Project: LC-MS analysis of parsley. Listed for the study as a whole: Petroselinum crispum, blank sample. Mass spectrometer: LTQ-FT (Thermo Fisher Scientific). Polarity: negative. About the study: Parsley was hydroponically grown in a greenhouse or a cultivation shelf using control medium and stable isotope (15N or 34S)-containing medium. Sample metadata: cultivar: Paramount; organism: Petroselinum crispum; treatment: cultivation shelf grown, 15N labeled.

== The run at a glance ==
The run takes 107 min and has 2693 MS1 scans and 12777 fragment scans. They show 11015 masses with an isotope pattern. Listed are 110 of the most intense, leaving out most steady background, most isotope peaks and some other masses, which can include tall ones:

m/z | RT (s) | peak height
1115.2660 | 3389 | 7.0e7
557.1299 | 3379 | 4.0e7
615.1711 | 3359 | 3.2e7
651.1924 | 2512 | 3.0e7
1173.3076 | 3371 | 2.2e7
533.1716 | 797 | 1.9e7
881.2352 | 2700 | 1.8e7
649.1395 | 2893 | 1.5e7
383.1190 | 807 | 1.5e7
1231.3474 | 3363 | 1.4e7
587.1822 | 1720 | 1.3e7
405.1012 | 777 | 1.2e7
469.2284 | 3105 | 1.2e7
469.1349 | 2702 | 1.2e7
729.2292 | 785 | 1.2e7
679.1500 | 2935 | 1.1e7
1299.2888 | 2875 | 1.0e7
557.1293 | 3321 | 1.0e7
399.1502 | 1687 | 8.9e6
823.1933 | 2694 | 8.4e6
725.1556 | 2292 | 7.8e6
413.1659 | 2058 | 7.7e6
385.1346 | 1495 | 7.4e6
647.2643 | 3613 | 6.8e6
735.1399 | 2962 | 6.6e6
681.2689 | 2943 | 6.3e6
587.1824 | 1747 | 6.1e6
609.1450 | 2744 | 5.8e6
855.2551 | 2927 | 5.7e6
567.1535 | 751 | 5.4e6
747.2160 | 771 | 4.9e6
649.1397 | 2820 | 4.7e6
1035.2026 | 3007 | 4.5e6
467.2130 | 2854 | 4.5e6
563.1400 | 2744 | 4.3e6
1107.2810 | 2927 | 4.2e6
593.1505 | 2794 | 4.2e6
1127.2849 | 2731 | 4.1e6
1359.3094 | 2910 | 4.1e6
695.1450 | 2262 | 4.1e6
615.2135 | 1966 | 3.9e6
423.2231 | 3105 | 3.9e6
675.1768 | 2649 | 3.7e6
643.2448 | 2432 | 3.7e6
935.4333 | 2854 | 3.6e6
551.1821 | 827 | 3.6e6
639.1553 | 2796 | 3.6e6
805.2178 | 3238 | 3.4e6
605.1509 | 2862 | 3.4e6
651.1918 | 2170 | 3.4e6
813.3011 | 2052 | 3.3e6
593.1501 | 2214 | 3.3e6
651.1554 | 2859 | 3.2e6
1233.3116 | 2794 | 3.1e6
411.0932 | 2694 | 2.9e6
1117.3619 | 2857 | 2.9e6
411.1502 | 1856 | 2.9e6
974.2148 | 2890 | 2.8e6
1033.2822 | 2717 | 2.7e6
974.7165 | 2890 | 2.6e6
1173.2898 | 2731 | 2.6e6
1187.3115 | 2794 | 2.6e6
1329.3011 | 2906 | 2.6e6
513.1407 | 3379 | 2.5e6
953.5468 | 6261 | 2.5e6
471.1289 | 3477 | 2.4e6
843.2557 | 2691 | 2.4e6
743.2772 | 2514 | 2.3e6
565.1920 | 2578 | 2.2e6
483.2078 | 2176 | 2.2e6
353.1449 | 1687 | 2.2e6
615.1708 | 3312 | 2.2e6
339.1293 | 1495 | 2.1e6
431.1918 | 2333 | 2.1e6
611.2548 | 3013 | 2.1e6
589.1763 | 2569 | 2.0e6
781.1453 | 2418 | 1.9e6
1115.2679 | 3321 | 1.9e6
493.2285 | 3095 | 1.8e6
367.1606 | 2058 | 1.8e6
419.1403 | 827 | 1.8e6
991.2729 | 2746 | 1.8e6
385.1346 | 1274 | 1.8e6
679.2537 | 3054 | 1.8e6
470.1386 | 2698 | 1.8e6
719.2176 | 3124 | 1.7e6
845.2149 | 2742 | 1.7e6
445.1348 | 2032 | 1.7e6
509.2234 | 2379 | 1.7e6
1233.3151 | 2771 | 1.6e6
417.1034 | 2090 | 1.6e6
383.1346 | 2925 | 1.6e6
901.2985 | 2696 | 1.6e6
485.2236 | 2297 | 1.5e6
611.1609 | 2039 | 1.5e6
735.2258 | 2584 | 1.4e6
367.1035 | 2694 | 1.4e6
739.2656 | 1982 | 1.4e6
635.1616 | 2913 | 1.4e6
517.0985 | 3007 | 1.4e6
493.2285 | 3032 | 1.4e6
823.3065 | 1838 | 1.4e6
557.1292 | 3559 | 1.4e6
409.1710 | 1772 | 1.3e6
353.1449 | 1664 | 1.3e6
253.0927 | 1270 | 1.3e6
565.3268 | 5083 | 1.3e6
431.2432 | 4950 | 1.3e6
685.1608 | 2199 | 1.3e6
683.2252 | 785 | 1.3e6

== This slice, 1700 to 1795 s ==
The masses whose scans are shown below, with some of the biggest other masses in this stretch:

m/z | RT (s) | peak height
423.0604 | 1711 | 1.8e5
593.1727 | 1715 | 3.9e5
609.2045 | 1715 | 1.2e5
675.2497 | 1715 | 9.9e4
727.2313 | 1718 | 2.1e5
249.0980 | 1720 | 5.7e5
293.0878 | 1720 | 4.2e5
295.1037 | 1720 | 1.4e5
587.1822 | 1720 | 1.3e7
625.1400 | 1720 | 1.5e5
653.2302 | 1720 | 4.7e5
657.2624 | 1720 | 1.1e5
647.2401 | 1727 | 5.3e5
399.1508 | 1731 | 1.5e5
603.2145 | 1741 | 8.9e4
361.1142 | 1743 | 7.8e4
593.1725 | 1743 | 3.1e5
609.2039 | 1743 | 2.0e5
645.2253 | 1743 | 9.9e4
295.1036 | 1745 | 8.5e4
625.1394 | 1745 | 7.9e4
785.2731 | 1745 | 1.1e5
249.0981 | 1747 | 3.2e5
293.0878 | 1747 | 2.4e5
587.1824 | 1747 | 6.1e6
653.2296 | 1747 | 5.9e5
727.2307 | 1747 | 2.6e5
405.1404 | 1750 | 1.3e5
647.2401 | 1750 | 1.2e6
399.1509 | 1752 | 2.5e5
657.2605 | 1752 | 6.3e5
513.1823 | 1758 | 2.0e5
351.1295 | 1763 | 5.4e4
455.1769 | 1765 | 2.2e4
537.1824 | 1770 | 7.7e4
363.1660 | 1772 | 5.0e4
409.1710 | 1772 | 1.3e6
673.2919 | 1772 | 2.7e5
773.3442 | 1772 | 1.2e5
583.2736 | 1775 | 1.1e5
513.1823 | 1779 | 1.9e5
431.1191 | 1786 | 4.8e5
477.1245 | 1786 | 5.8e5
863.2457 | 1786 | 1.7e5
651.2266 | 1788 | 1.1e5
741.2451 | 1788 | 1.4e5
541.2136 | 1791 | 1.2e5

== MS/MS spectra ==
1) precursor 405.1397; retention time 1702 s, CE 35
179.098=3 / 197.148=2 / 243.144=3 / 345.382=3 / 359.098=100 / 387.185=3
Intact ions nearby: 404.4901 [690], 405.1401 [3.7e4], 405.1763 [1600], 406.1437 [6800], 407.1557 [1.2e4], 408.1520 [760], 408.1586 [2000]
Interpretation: Mass differences fit C2H6O to 359.098. Formula candidates: C17H25O11- 0.87. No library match.

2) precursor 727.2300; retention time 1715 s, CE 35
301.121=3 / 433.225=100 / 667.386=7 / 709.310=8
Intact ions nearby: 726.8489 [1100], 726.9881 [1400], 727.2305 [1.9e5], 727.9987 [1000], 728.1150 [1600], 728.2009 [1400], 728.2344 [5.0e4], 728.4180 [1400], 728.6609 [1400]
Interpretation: Formula candidates: C40H40O11P- 0.27. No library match.

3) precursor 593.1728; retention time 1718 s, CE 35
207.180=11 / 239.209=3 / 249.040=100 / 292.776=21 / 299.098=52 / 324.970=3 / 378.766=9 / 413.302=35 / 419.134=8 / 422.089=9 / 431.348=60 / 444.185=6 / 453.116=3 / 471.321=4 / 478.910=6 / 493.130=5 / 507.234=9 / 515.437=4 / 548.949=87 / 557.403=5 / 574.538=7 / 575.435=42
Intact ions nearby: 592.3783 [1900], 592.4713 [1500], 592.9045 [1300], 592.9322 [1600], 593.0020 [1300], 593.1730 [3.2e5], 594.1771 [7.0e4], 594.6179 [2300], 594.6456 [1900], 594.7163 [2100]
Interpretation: Best ion formula, uncertain: C24H33O17-. Some main peaks are unassigned, so the spectrum may be mixed.

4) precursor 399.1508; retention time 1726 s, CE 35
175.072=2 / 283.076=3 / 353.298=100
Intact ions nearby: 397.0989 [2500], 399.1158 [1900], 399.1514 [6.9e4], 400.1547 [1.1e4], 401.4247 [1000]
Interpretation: Best ion formula, uncertain: C15H27O12-. Some main peaks are unassigned, so the spectrum may be mixed.

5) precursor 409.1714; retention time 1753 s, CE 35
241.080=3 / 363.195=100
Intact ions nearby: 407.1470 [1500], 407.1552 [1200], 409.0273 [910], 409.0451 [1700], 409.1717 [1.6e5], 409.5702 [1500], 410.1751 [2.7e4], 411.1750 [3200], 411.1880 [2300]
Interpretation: Best ion formula, uncertain: C17H29O11-. This scan alone may not settle the call. Some main peaks are unassigned, so the spectrum may be mixed.

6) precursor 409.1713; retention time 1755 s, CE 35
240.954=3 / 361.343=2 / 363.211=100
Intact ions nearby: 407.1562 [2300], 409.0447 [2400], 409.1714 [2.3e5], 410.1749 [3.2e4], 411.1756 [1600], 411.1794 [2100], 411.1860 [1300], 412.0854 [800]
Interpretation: Best ion formula, uncertain: C17H29O11-. This scan alone may not settle the call. Some main peaks are unassigned, so the spectrum may be mixed.

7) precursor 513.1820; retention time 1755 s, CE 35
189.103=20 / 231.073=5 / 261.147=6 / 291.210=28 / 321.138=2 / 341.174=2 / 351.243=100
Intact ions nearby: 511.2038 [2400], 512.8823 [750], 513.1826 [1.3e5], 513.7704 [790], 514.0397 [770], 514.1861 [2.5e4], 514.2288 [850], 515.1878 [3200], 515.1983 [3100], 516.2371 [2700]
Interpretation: Composition C20H33O15-; not identified further. This scan alone may not settle the call. Some main peaks are unassigned, so the spectrum may be mixed.

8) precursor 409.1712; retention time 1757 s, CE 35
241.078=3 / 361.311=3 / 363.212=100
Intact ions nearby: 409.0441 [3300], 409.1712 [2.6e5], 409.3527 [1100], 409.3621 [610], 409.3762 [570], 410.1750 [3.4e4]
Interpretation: Composition C17H29O11-; not identified further. This scan alone may not settle the call. Some main peaks are unassigned, so the spectrum may be mixed.

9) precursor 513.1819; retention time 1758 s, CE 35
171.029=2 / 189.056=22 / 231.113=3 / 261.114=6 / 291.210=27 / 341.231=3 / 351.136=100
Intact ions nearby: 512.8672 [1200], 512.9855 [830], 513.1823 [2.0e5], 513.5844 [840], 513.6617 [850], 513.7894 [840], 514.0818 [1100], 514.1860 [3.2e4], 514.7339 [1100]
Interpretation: Composition C20H33O15-; not identified further. This scan alone may not settle the call.

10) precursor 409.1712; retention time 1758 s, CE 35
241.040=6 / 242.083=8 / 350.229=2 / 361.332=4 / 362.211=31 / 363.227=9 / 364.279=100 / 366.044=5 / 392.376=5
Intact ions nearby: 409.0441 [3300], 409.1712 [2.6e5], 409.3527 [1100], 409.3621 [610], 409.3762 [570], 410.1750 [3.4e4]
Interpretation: Composition C17H29O11-; not identified further. This scan alone may not settle the call. Some main peaks are unassigned, so the spectrum may be mixed.

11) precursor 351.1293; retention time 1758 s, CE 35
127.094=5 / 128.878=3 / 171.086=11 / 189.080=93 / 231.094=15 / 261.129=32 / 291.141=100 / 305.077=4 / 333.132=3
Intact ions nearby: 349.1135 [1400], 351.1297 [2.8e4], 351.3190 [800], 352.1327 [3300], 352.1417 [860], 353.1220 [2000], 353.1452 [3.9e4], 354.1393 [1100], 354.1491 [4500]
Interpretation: Best ion formula, uncertain: C14H23O10-. This scan alone may not settle the call. Some main peaks are unassigned, so the spectrum may be mixed.

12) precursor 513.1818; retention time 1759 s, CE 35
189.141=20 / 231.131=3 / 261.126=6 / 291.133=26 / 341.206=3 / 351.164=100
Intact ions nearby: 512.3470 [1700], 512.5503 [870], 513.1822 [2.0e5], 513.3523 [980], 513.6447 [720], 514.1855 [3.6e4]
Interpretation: Composition C20H33O15-; not identified further. This scan alone may not settle the call.

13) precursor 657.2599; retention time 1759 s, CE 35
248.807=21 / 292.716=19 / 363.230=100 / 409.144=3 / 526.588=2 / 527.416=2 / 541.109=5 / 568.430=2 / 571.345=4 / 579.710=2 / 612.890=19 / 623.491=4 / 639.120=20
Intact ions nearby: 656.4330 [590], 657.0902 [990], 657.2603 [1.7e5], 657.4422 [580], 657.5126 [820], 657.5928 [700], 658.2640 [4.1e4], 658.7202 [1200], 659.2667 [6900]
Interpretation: Formula candidates: C40H37N2O7- 0.18. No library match.

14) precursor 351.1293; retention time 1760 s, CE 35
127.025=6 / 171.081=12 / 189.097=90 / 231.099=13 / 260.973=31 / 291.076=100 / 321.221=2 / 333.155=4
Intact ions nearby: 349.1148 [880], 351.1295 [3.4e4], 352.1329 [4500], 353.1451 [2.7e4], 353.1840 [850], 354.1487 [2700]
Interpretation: Best ion formula, uncertain: C14H23O10-. This scan alone may not settle the call. Some main peaks are unassigned, so the spectrum may be mixed.

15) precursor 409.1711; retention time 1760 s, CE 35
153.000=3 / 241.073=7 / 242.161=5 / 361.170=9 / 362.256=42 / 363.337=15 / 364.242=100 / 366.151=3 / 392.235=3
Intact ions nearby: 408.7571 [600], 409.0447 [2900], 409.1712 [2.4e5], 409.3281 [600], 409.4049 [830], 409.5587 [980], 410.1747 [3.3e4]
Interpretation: Composition C17H29O11-; not identified further. This scan alone may not settle the call. Some main peaks are unassigned, so the spectrum may be mixed.

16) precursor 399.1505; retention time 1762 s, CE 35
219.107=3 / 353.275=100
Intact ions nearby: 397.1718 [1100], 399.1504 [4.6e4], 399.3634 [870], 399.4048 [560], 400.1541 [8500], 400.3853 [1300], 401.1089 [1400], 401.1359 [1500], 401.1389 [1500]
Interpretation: Composition C15H27O12-; not identified further. This scan alone may not settle the call. Some main peaks are unassigned, so the spectrum may be mixed.

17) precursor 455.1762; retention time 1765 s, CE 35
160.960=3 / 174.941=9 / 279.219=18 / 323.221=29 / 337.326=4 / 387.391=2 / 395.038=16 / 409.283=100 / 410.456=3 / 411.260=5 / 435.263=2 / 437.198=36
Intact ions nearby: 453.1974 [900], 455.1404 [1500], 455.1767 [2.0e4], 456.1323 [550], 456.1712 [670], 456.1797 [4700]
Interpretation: Best ion formula, uncertain: C18H31O13-. Another ion of the same compound would help confirm this. Some main peaks are unassigned, so the spectrum may be mixed.

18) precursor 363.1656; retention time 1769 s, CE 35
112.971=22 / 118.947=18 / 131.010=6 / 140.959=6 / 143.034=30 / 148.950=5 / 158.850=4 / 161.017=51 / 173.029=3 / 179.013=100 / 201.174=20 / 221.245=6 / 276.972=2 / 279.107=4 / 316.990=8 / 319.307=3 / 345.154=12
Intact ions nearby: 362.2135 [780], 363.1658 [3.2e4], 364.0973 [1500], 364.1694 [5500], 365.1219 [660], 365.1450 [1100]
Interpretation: Best ion formula, uncertain: C16H27O9-. Another ion of the same compound would help confirm this.
Peaks: 143.034 C6H7O4-

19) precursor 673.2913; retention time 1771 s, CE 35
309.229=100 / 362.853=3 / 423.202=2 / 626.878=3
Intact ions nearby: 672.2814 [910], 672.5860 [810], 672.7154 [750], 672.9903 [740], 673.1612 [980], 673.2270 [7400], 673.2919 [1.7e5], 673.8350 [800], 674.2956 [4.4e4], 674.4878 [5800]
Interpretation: Formula candidates: C32H51O11P2- 0.49. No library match.

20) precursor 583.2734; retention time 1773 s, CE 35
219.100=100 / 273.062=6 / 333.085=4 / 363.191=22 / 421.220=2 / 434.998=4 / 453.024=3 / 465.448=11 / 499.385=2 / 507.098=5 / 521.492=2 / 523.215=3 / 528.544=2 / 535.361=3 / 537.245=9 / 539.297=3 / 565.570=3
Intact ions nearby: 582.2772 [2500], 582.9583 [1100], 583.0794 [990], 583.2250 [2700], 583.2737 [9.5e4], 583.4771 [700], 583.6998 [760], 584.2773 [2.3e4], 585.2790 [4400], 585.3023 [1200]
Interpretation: Formula: undetermined. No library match.

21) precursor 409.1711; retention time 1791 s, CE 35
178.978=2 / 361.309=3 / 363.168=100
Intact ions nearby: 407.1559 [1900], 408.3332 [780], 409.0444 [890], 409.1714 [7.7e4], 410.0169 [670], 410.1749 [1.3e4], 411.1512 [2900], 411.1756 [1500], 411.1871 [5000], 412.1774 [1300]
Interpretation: Best ion formula, uncertain: C17H29O11-. This scan alone may not settle the call.

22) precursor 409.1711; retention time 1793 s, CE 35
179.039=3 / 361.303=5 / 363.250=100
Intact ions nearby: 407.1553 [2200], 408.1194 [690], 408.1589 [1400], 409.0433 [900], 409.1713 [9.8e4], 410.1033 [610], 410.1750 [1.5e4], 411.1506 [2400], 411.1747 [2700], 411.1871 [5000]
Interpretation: Best ion formula, uncertain: C17H29O11-. This scan alone may not settle the call. Some main peaks are unassigned, so the spectrum may be mixed.

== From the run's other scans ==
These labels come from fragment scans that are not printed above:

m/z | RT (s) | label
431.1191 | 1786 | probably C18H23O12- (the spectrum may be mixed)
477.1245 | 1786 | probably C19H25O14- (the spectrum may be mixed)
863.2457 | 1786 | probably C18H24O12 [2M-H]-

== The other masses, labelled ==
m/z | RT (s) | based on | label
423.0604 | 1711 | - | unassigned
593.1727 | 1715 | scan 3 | tentatively C24H33O17- (the spectrum may be mixed)
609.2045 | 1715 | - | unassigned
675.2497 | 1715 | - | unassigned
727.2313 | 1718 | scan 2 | unassigned
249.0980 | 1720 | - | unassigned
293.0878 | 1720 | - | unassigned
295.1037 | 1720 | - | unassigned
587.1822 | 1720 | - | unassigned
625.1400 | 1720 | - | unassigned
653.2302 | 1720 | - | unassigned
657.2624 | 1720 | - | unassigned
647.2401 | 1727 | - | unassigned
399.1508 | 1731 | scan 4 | tentatively C15H27O12- (the spectrum may be mixed)
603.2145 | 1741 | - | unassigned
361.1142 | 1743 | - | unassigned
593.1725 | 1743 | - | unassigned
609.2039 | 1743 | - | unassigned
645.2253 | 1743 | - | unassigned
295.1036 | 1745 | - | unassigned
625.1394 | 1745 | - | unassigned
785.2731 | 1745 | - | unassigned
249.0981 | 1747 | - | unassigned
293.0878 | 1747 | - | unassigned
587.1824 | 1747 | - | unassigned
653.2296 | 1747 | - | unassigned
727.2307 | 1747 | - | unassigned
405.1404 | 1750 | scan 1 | unassigned
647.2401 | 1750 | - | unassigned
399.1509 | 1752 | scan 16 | probably C15H27O12- (the spectrum may be mixed)
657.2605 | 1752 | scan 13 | unassigned
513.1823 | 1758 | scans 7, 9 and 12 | probably C20H33O15- (the spectrum may be mixed)
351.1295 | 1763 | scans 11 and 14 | tentatively C14H23O10- (the spectrum may be mixed)
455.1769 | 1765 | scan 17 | tentatively C18H31O13- (the spectrum may be mixed)
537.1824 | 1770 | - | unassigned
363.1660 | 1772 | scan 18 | tentatively C16H27O9-
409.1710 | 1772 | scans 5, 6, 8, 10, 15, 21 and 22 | tentatively C17H29O11- (the spectrum may be mixed)
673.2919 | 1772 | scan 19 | unassigned
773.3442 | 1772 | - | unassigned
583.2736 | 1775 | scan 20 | unassigned
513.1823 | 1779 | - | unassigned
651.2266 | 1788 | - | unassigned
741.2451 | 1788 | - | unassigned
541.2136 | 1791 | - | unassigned